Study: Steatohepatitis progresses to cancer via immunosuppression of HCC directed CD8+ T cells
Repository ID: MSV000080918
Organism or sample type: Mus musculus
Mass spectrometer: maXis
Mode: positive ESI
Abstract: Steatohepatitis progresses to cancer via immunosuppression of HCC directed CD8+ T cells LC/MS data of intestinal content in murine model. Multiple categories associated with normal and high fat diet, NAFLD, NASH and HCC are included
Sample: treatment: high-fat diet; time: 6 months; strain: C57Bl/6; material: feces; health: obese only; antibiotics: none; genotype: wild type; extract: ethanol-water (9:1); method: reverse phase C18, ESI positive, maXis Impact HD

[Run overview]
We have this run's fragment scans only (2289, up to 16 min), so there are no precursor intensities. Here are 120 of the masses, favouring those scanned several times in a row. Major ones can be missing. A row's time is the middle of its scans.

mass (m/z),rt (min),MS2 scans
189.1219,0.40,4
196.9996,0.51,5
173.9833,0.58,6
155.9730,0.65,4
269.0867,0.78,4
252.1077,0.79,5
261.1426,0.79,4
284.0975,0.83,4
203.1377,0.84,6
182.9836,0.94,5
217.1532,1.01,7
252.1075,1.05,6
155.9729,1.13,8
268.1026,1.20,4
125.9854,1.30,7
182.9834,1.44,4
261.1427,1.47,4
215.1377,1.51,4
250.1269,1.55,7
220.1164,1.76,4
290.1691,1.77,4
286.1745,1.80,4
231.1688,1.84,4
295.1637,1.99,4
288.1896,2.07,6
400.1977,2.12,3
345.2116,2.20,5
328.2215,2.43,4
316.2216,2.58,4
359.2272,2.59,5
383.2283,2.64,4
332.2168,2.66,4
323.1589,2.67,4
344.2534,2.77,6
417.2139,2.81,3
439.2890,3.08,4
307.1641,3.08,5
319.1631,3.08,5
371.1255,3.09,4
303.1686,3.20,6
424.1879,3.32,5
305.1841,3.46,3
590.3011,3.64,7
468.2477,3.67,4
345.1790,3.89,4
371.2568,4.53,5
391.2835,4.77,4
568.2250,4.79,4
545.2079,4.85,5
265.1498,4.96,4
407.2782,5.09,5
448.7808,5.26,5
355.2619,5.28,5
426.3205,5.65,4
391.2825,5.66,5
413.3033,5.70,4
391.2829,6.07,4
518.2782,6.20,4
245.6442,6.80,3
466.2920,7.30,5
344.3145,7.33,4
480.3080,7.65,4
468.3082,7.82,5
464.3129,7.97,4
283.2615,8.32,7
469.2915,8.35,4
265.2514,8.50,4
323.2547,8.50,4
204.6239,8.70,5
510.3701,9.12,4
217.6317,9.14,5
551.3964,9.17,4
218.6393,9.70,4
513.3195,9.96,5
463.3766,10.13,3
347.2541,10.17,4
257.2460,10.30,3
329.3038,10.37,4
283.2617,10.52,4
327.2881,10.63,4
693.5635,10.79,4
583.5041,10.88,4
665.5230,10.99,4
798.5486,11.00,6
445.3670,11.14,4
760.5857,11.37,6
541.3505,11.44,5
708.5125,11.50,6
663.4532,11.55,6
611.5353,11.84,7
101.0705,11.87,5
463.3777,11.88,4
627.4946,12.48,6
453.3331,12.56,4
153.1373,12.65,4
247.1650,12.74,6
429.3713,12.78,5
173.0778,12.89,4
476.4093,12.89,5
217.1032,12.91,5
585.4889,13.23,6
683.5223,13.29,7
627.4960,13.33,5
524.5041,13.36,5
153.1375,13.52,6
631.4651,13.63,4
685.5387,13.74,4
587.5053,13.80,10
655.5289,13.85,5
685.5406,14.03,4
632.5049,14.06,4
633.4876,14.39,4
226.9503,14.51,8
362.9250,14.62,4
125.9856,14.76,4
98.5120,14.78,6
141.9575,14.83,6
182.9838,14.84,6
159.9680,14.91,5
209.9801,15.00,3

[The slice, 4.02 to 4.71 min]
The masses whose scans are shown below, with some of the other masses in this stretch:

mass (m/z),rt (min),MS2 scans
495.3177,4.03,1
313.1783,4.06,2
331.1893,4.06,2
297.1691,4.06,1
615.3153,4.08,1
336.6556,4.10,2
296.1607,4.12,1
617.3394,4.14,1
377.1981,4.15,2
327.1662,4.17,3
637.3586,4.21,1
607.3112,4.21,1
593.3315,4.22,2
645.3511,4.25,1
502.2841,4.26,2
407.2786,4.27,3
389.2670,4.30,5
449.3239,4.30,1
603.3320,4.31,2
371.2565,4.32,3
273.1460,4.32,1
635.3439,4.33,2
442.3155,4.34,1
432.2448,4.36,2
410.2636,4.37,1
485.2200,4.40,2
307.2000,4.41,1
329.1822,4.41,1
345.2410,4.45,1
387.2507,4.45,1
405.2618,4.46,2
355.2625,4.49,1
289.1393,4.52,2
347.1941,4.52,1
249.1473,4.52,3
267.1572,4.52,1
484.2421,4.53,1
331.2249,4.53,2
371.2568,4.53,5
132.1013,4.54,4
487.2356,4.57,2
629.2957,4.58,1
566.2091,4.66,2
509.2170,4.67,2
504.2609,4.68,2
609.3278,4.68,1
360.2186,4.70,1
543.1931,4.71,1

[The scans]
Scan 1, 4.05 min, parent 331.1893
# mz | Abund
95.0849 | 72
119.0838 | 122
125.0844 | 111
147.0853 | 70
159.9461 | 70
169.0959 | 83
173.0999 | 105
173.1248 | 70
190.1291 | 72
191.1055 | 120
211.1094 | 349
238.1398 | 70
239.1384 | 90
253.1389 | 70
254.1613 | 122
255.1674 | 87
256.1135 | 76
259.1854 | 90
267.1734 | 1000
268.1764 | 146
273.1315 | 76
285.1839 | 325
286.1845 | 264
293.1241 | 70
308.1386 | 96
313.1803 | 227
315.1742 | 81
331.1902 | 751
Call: Ion C20H27O4+, likely [M+H]+ of C20H26O4; structure open.
Peaks:
- 95.0849 C7H11+
- 119.0838 C9H11+
- 191.1055 C12H15O2+ (loss of C8H12O2)
- 211.1094 C15H15O+ (loss of C5H12O3)
- 267.1734 C19H23O+ (loss of CH2O2 + H2O)
- 285.1839 C19H25O2+ (loss of CH2O2)
- 313.1803 C20H25O3+ (loss of H2O)
- 331.1902 C20H27O4+ precursor

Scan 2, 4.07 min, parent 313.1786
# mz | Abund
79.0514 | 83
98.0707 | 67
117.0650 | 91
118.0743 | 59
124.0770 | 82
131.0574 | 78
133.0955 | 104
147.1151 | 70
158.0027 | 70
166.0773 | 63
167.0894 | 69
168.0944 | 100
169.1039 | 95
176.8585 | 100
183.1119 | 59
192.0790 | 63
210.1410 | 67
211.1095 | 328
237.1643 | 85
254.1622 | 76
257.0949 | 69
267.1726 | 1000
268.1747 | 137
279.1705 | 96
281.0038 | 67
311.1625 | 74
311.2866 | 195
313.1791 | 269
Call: Appears at about the same time as scan 1, and the two masses fit one molecule, C20H26O4, as [M+H]+ there and [M+H-H2O]+ here. The ion is then C20H25O3+.
Peaks:
- 147.1151 C11H15+ (loss of C9H10O3)
- 211.1095 C15H15O+ (loss of C5H10O2)
- 237.1643 C18H21+ (loss of C2H4O3)
- 267.1726 C19H23O+ (loss of CH2O2)
- 313.1791 C20H25O3+ precursor

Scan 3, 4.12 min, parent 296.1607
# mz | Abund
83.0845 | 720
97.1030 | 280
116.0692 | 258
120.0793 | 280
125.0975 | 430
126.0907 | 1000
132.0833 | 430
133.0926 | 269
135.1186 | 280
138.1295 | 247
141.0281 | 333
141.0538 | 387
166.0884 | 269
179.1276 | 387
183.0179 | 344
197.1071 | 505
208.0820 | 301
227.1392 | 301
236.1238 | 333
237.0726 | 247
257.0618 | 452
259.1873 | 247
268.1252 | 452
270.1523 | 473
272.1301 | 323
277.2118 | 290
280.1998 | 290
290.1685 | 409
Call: Low-mass fragments fit 116.0692 C5H10NO2+, 83.0845 C6H11+. Formula: undetermined. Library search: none.

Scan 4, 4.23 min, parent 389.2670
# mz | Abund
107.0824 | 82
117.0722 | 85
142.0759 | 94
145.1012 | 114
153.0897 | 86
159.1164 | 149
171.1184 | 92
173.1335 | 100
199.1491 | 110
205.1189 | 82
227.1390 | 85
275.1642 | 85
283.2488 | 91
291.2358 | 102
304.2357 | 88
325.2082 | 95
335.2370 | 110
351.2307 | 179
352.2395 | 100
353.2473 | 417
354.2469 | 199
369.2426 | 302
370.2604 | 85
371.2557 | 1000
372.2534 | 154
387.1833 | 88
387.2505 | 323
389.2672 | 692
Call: The ion is C24H37O4+. Likely class: Steroids and steroid derivatives.
Peaks:
- 145.1012 C11H13+
- 153.0897 C9H13O2+
- 159.1164 C12H15+
- 275.1642 C17H23O3+ (loss of C7H14O)
- 335.2370 C24H31O+ (loss of 3 H2O)
- 353.2473 C24H33O2+ (loss of 2 H2O)
- 371.2557 C24H35O3+ (loss of H2O)
- 389.2672 C24H37O4+ precursor
Structure candidates for C24H36O4 [M+H]+, most likely first:
- 3,12-Diketocholanic acid, CC(CCC(=O)O)C1CCC2C3CCC4CC(=O)CCC4(C)C3CC(=O)C12C: 0.12
- 3beta-Hydroxy-11-oxo-5beta-chol-8-en-24-oic Acid, CC(CCC(=O)O)C1CCC2C3=C(C(=O)CC21C)C1(C)CCC(O)CC1CC3: 0.04
- 3beta-Hydroxy-7-oxochol-5-en-24-oic Acid, CC(CCC(=O)O)C1CCC2C3C(=O)C=C4CC(O)CCC4(C)C3CCC12C: 0.04
- none of these: 0.80

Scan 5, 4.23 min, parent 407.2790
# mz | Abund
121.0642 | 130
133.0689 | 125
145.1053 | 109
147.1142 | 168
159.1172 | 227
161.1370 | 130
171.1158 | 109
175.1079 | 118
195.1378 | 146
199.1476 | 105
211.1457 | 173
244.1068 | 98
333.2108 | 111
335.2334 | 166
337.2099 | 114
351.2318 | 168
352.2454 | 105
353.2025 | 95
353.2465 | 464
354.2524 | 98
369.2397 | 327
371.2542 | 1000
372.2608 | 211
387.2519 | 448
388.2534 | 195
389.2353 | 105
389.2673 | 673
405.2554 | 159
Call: The ion is C24H39O5+. Likely class: Steroids and steroid derivatives.
Peaks:
- 121.0642 C8H9O+
- 159.1172 C12H15+
- 171.1158 C13H15+
- 195.1378 C12H19O2+
- 199.1476 C15H19+
- 211.1457 C16H19+
- 335.2334 C24H31O+
- 353.2465 C24H33O2+ (loss of 3 H2O)
- 371.2542 C24H35O3+ (loss of 2 H2O)
- 389.2673 C24H37O4+ (loss of H2O)

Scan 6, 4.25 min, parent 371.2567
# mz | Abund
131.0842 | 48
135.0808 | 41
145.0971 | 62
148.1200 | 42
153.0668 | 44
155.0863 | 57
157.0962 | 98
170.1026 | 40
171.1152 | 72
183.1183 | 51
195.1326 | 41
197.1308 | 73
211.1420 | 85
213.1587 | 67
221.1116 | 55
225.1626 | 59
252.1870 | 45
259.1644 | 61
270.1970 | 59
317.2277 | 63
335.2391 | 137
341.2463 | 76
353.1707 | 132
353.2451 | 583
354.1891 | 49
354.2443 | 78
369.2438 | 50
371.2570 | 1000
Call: The ion is C24H35O3+. Possibly formed in the source.
Peaks:
- 131.0842 C10H11+
- 135.0808 C9H11O+
- 171.1152 C13H15+
- 197.1308 C15H17+ (loss of C9H18O3)
- 225.1626 C17H21+ (loss of C7H14O3)
- 341.2463 C23H33O2+ (loss of CH2O)
- 353.2451 C24H33O2+ (loss of H2O)
- 371.2570 C24H35O3+ precursor

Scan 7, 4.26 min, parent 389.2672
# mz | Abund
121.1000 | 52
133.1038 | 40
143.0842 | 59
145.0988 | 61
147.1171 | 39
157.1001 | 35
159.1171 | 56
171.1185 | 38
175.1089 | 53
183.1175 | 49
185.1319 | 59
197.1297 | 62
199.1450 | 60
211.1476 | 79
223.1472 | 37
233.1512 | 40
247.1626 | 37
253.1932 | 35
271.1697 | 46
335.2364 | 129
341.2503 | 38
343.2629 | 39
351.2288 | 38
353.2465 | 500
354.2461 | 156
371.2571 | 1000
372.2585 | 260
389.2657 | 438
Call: The ion is C24H37O4+. Likely class: Steroids and steroid derivatives.
Peaks:
- 121.1000 C9H13+
- 143.0842 C11H11+
- 159.1171 C12H15+
- 183.1175 C14H15+
- 185.1319 C14H17+
- 197.1297 C15H17+ (loss of C9H20O4)
- 211.1476 C16H19+ (loss of C8H18O4)
- 233.1512 C15H21O2+ (loss of C9H16O2)
- 271.1697 C18H23O2+ (loss of C6H14O2)
- 335.2364 C24H31O+ (loss of 3 H2O)
- 353.2465 C24H33O2+ (loss of 2 H2O)
- 371.2571 C24H35O3+ (loss of H2O)
- 389.2657 C24H37O4+ precursor

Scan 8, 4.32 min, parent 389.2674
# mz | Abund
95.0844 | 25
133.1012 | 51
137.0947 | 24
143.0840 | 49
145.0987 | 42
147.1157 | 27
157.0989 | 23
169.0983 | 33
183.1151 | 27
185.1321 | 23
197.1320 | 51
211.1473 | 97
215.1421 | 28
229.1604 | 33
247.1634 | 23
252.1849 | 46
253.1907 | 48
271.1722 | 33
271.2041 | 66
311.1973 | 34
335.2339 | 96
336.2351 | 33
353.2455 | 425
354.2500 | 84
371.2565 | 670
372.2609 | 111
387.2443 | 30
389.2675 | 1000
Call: The ion is C24H37O4+. Likely class: Steroids and steroid derivatives.
Peaks:
- 133.1012 C10H13+
- 143.0840 C11H11+
- 183.1151 C14H15+
- 197.1320 C15H17+ (loss of C9H20O4)
- 211.1473 C16H19+ (loss of C8H18O4)
- 215.1421 C15H19O+ (loss of C9H18O3)
- 271.2041 C19H27O+ (loss of C5H10O3)
- 311.1973 C21H27O2+
- 335.2339 C24H31O+ (loss of 3 H2O)
- 353.2455 C24H33O2+ (loss of 2 H2O)
- 371.2565 C24H35O3+ (loss of H2O)
- 389.2675 C24H37O4+ precursor

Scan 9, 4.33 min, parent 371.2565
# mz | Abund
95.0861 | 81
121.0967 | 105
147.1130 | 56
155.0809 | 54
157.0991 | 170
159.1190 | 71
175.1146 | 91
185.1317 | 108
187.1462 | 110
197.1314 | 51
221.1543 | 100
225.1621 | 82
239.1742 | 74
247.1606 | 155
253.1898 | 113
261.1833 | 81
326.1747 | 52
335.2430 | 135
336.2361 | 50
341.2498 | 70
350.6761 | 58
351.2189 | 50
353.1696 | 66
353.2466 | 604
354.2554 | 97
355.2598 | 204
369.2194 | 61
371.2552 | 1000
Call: The ion is C24H35O3+. Possibly formed in the source.
Peaks:
- 95.0861 C7H11+
- 157.0991 C12H13+
- 185.1317 C14H17+ (loss of C10H18O3)
- 187.1462 C14H19+ (loss of C10H16O3)
- 197.1314 C15H17+ (loss of C9H18O3)
- 221.1543 C14H21O2+ (loss of C10H14O)
- 225.1621 C17H21+ (loss of C7H14O3)
- 261.1833 C17H25O2+ (loss of C7H10O)
- 353.2466 C24H33O2+ (loss of H2O)
- 371.2552 C24H35O3+ precursor

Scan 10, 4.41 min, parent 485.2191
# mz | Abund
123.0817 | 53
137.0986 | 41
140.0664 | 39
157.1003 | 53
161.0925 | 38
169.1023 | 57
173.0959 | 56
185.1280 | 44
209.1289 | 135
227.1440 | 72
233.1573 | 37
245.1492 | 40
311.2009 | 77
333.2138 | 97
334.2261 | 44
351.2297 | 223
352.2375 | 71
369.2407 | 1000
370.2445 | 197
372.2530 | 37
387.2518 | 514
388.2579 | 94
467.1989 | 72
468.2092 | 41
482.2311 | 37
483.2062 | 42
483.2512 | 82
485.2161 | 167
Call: The ion is C24H37O8S+. Likely class: Steroids and steroid derivatives.
Peaks:
- 157.1003 C12H13+
- 169.1023 C10H17S+
- 173.0959 C12H13O+
- 227.1440 C13H23OS+
- 369.2407 C21H37O3S+ (loss of C3O5)
- 387.2518 C24H35O4+ (loss of H2O4S)
- 485.2161 C24H37O8S+ precursor

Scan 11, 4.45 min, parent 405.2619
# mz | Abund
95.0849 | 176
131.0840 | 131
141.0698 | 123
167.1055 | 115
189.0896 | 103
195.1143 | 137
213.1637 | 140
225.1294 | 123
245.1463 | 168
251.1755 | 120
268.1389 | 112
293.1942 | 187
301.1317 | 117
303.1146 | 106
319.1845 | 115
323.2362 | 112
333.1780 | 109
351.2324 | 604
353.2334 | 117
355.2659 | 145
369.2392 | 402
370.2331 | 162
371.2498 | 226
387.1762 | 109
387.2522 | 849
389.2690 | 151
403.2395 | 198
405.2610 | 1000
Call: The ion is C24H37O5+.
Peaks:
- 95.0849 C7H11+
- 131.0840 C10H11+
- 141.0698 C11H9+
- 167.1055 C10H15O2+
- 189.0896 C12H13O2+
- 195.1143 C15H15+
- 213.1637 C16H21+ (loss of C8H16O5)
- 323.2362 C23H31O+
- 351.2324 C24H31O2+ (loss of 3 H2O)
- 353.2334 C20H33O5+ (loss of C4H4)
- 369.2392 C24H33O3+ (loss of 2 H2O)
- 387.2522 C24H35O4+ (loss of H2O)
- 405.2610 C24H37O5+ precursor
Structure candidates for C24H36O5 [M+H]+, most likely first:
- 2beta,3beta-Dihydroxy-6-oxo-5alpha-chol-7-en-24-oic acid, CC(CCC(=O)O)C1CCC2C3=CC(=O)C4CC(O)C(O)CC4(C)C3CCC21C: 0.14
- 3alpha-Hydroxy-1,7-dioxo-5beta-cholan-24-oic Acid, CC(CCC(=O)O)C1CCC2C3C(=O)CC4CC(O)CC(=O)C4(C)C3CCC12C: 0.06
- 6,7-diketolithocholic acid, CC(CCC(=O)O)C1CCC2C3C(=O)C(=O)C4CC(O)CCC4(C)C3CCC12C: 0.04
- none of these: 0.76

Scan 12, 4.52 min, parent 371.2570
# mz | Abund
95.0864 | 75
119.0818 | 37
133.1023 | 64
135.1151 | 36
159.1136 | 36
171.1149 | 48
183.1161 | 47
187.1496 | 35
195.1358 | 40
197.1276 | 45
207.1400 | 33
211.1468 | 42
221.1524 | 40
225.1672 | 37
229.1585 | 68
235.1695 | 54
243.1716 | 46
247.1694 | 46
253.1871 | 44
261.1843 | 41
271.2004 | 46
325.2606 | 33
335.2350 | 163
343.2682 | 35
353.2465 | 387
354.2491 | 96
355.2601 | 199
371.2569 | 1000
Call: The ion is C24H35O3+. Likely class: Steroids and steroid derivatives.
Peaks:
- 95.0864 C7H11+
- 135.1151 C10H15+
- 171.1149 C13H15+
- 183.1161 C14H15+ (loss of C10H20O3)
- 195.1358 C12H19O2+ (loss of C12H16O)
- 211.1468 C16H19+ (loss of C8H16O3)
- 221.1524 C14H21O2+ (loss of C10H14O)
- 229.1585 C16H21O+ (loss of C8H14O2)
- 235.1695 C15H23O2+ (loss of C9H12O)
- 243.1716 C17H23O+ (loss of C7H12O2)
- 247.1694 C16H23O2+ (loss of C8H12O)
- 261.1843 C17H25O2+ (loss of C7H10O)
- 335.2350 C24H31O+ (loss of 2 H2O)
- 353.2465 C24H33O2+ (loss of H2O)
- 371.2569 C24H35O3+ precursor

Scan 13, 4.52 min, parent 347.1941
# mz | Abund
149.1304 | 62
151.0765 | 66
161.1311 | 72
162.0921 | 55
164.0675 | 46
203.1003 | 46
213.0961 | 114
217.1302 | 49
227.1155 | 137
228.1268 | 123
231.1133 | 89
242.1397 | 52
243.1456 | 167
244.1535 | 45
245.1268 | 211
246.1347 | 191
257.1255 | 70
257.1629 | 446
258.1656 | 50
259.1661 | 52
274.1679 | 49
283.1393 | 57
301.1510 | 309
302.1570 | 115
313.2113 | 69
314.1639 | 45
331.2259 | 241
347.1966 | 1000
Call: Mass differences fit C2H6O to 301.1510. Formula: undetermined. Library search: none.

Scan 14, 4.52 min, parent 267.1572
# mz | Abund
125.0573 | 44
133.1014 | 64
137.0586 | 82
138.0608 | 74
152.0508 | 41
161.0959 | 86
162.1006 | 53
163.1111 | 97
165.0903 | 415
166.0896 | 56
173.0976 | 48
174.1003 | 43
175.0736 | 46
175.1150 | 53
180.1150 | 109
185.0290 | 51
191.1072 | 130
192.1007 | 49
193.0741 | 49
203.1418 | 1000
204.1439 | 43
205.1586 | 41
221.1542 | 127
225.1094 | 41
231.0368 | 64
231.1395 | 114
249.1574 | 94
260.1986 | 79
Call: Ion C15H23O4+, likely [M+H]+ of C15H22O4; structure open.
Peaks:
- 133.1014 C10H13+ (loss of C5H10O4)
- 137.0586 C8H9O2+ (loss of C7H14O2)
- 161.0959 C11H13O+ (loss of C4H10O3)
- 163.1111 C11H15O+ (loss of C4H8O3)
- 165.0903 C10H13O2+ (loss of C5H10O2)
- 191.1072 C12H15O2+ (loss of C3H8O2)
- 203.1418 C14H19O+ (loss of CH2O2 + H2O)
- 205.1586 C14H21O+ (loss of CH2O3)
- 221.1542 C14H21O2+ (loss of CH2O2)
- 225.1094 C12H17O4+ (loss of C3H6)

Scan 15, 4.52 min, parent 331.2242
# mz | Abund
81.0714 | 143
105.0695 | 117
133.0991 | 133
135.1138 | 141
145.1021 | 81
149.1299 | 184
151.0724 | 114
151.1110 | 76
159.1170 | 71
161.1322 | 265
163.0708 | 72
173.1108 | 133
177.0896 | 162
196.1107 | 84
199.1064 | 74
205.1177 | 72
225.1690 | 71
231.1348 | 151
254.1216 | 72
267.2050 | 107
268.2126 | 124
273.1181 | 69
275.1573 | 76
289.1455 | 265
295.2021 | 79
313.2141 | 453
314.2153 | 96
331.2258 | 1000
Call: The ion is C21H31O3+. This scan alone may not settle the call.

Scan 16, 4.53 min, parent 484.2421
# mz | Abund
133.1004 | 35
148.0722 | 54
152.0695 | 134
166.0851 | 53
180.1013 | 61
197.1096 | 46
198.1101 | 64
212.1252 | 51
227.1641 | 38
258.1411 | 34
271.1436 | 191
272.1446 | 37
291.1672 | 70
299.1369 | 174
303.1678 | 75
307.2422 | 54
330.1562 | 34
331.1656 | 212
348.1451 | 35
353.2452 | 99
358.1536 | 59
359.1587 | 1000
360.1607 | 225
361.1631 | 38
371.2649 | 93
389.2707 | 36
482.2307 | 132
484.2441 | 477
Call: Ion formula probably C26H34N3O6+.
Peaks:
- 152.0695 C8H10NO2+
- 166.0851 C9H12NO2+
- 180.1013 C10H14NO2+
- 198.1101 C10H16NO3+
- 212.1252 C11H18NO3+
- 271.1436 C16H19N2O2+
- 291.1672 C16H23N2O3+ (loss of C10H11NO3)
- 299.1369 C17H19N2O3+ (loss of C9H15NO3)
- 303.1678 C17H23N2O3+ (loss of C9H11NO3)
- 307.2422 C23H31+ (loss of C3H3N3O6)
- 353.2452 C24H33O2+ (loss of C2HN3O4)
- 359.1587 C19H23N2O5+ (loss of C7H11NO)
- 484.2441 C26H34N3O6+ precursor

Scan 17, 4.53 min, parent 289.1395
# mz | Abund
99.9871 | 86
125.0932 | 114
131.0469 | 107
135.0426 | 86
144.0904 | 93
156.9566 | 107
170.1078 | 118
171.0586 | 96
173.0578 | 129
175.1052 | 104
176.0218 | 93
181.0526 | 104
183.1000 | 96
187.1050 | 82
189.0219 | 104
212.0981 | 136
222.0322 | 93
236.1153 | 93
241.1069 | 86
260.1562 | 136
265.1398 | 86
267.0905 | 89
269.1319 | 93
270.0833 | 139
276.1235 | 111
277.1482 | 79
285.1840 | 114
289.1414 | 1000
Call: Comes out with scan 14, and together they fit one molecule, C15H22O4, as [M+H]+ there and [M+Na]+ here. The ion is then C15H22NaO4+.

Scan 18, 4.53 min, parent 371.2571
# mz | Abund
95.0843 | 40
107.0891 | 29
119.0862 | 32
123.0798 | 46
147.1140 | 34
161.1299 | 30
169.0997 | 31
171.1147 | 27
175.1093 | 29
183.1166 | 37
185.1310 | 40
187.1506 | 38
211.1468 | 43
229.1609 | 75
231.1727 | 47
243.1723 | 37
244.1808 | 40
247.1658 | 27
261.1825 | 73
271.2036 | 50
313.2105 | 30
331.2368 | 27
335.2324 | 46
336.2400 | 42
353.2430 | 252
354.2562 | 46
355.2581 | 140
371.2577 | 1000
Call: The ion is C24H35O3+. Likely class: Steroids and steroid derivatives.
Peaks:
- 95.0843 C7H11+
- 119.0862 C9H11+
- 123.0798 C8H11O+
- 169.0997 C13H13+
- 171.1147 C13H15+
- 175.1093 C12H15O+ (loss of C12H20O2)
- 183.1166 C14H15+ (loss of C10H20O3)
- 185.1310 C14H17+ (loss of C10H18O3)
- 211.1468 C16H19+ (loss of C8H16O3)
- 231.1727 C16H23O+ (loss of C8H12O2)
- 243.1723 C17H23O+ (loss of C7H12O2)
- 247.1658 C16H23O2+ (loss of C8H12O)
- 261.1825 C17H25O2+ (loss of C7H10O)
- 271.2036 C19H27O+ (loss of C5H8O2)
- 335.2324 C24H31O+ (loss of 2 H2O)
- 353.2430 C24H33O2+ (loss of H2O)
- 371.2577 C24H35O3+ precursor

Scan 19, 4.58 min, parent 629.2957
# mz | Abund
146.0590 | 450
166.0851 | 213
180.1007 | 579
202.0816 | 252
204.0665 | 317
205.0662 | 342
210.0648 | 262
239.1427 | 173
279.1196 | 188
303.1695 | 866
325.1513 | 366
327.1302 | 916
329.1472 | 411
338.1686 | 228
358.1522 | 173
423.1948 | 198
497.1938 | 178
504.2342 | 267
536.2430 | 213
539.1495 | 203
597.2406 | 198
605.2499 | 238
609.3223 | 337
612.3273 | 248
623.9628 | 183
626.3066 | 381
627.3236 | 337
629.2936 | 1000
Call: Ion C33H42N4NaO7+, likely [M+Na]+ of C33H42N4O7; structure open. Likely class: Tetrapyrroles and derivatives. Another ion of the same compound would help confirm this.
Peaks:
- 146.0590 C9H8NO+
- 166.0851 C9H12NO2+
- 180.1007 C10H14NO2+
- 205.0662 C6H14NaO6+
- 210.0648 C12H8N3O+
- 239.1427 C17H19O+
- 629.2936 C33H42N4NaO7+ precursor

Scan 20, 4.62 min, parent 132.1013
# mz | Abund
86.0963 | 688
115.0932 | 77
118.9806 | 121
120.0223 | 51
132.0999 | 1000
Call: Ion C6H14NO2+, likely [M+H]+ of C6H13NO2; structure open. Likely class: Carboxylic acids and derivatives.
Peaks:
- 86.0963 C5H12N+ (loss of CH2O2)
- 132.0999 C6H14NO2+ precursor

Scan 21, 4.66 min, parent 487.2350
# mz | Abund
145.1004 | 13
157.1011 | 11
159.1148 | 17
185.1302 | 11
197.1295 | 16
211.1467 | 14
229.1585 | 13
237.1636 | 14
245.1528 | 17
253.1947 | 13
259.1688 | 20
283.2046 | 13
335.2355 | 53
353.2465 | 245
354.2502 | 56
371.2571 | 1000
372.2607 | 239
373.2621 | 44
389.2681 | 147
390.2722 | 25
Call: Ion C24H39O8S+, likely [M+H]+ of C24H38O8S; structure open. Likely class: Steroids and steroid derivatives.
Peaks:
- 335.2355 C21H35OS+ (loss of C3H4O7)
- 353.2465 C21H37O2S+ (loss of C3H2O6)
- 371.2571 C21H39O3S+ (loss of C3O5)
- 389.2681 C24H37O4+ (loss of H2O4S)
Structure candidates for C24H38O8S [M+H]+, most likely first:
- CC(CCC(=O)O)C1CCC2C3C(OS(=O)(=O)O)CC4CC(=O)CCC4(C)C3CC(O)C12C: 0.32
- CC(CCC(=O)O)C1CCC2C3C(O)CC4CC(=O)CCC4(C)C3CC(OS(=O)(=O)O)C12C (in silico): 0.04
- CC(CCC(=O)O)C1CCC2C3C(O)C=C4CC(OS(=O)(=O)O)CCC4(C)C3CC(O)C12C (in silico): 0.03
- none of these: 0.61

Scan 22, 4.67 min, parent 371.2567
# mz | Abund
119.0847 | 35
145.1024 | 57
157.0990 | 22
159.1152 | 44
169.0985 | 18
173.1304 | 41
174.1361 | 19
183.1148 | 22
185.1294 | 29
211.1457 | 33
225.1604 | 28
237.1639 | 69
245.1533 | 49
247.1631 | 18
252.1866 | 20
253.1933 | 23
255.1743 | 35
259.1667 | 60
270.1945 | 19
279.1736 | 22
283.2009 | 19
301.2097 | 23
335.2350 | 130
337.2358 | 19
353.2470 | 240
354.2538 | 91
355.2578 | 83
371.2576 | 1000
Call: The ion is C24H35O3+. Likely class: Steroids and steroid derivatives. Possibly formed in the source.
Peaks:
- 119.0847 C9H11+
- 157.0990 C12H13+
- 159.1152 C12H15+
- 173.1304 C13H17+ (loss of C11H18O3)
- 183.1148 C14H15+ (loss of C10H20O3)
- 211.1457 C16H19+ (loss of C8H16O3)
- 237.1639 C18H21+ (loss of C6H14O3)
- 245.1533 C16H21O2+ (loss of C8H14O)
- 253.1933 C19H25+ (loss of C5H10O3)
- 255.1743 C18H23O+ (loss of C6H12O2)
- 259.1667 C17H23O2+ (loss of C7H12O)
- 335.2350 C24H31O+ (loss of 2 H2O)
- 353.2470 C24H33O2+ (loss of H2O)
- 371.2576 C24H35O3+ precursor

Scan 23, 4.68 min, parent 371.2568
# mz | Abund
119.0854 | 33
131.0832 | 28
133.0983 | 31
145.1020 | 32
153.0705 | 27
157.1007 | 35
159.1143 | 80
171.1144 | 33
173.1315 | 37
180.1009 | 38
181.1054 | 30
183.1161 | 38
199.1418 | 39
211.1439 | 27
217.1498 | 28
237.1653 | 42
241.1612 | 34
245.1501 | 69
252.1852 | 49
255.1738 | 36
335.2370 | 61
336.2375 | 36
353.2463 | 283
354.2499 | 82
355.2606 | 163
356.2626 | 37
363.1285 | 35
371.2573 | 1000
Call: The ion is C24H35O3+. Possibly formed in the source.

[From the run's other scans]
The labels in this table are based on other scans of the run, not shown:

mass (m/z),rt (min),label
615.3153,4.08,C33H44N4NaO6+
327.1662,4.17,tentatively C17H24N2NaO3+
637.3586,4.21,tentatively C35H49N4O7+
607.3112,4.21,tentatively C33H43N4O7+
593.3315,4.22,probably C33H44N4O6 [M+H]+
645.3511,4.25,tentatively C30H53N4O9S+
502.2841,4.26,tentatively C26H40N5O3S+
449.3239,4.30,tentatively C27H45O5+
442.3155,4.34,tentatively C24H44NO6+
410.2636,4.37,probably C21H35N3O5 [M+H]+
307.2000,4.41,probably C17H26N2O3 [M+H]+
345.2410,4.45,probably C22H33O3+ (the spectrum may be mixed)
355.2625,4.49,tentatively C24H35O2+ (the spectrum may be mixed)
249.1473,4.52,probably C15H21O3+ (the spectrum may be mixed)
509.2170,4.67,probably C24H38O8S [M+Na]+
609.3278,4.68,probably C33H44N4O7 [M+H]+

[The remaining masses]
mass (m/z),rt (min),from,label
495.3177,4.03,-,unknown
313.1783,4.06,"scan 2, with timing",probably [M+H-H2O]+ of the molecule that gives 331.1893 (C20H26O4)
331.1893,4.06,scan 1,probably C20H26O4 [M+H]+
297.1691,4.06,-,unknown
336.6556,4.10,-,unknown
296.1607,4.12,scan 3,unknown
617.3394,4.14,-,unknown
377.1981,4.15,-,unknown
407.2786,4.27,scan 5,C24H39O5+
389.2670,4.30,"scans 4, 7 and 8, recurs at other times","C24H37O4+ (perhaps background, or a peak's tail)"
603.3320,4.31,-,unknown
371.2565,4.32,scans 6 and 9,C24H35O3+
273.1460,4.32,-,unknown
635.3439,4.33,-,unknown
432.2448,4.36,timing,probably [M+Na]+ of the molecule that gives 410.2636 (C21H35N3O5)
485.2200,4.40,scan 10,C24H37O8S+
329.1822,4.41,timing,probably [M+Na]+ of the molecule that gives 307.2000 (C17H26N2O3)
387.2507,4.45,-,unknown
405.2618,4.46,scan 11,C24H37O5+
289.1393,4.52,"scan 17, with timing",probably [M+Na]+ of the molecule that gives 267.1572 (C15H22O4)
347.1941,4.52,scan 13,unknown
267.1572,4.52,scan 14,probably C15H22O4 [M+H]+
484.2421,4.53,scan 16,tentatively C26H34N3O6+
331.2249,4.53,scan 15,probably C21H31O3+
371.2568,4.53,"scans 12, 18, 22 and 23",C24H35O3+
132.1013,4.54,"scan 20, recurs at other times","probably C6H13NO2 [M+H]+ (perhaps background, or a peak's tail)"
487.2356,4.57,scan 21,probably C24H38O8S [M+H]+
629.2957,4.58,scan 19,probably C33H42N4O7 [M+Na]+
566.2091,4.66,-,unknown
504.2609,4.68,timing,probably [M+NH4]+ of the molecule that gives 509.2170 (C24H38O8S)
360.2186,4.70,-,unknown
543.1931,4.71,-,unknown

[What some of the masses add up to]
- At 4.06 min, 2 masses probably come from one molecule, C20H26O4: 331.1893 [M+H]+ and 313.1783 [M+H-H2O]+.
- At 4.37 min, 2 masses probably come from one molecule, C21H35N3O5: 410.2636 [M+H]+ and 432.2448 [M+Na]+.
- At 4.41 min, 2 masses probably come from one molecule, C17H26N2O3: 307.2000 [M+H]+ and 329.1822 [M+Na]+.
- At 4.52 min, 2 masses probably come from one molecule, C15H22O4: 267.1572 [M+H]+ and 289.1393 [M+Na]+.
- At 4.67 min, 2 masses probably come from one molecule, C24H38O8S: 509.2170 [M+Na]+ and 504.2609 [M+NH4]+.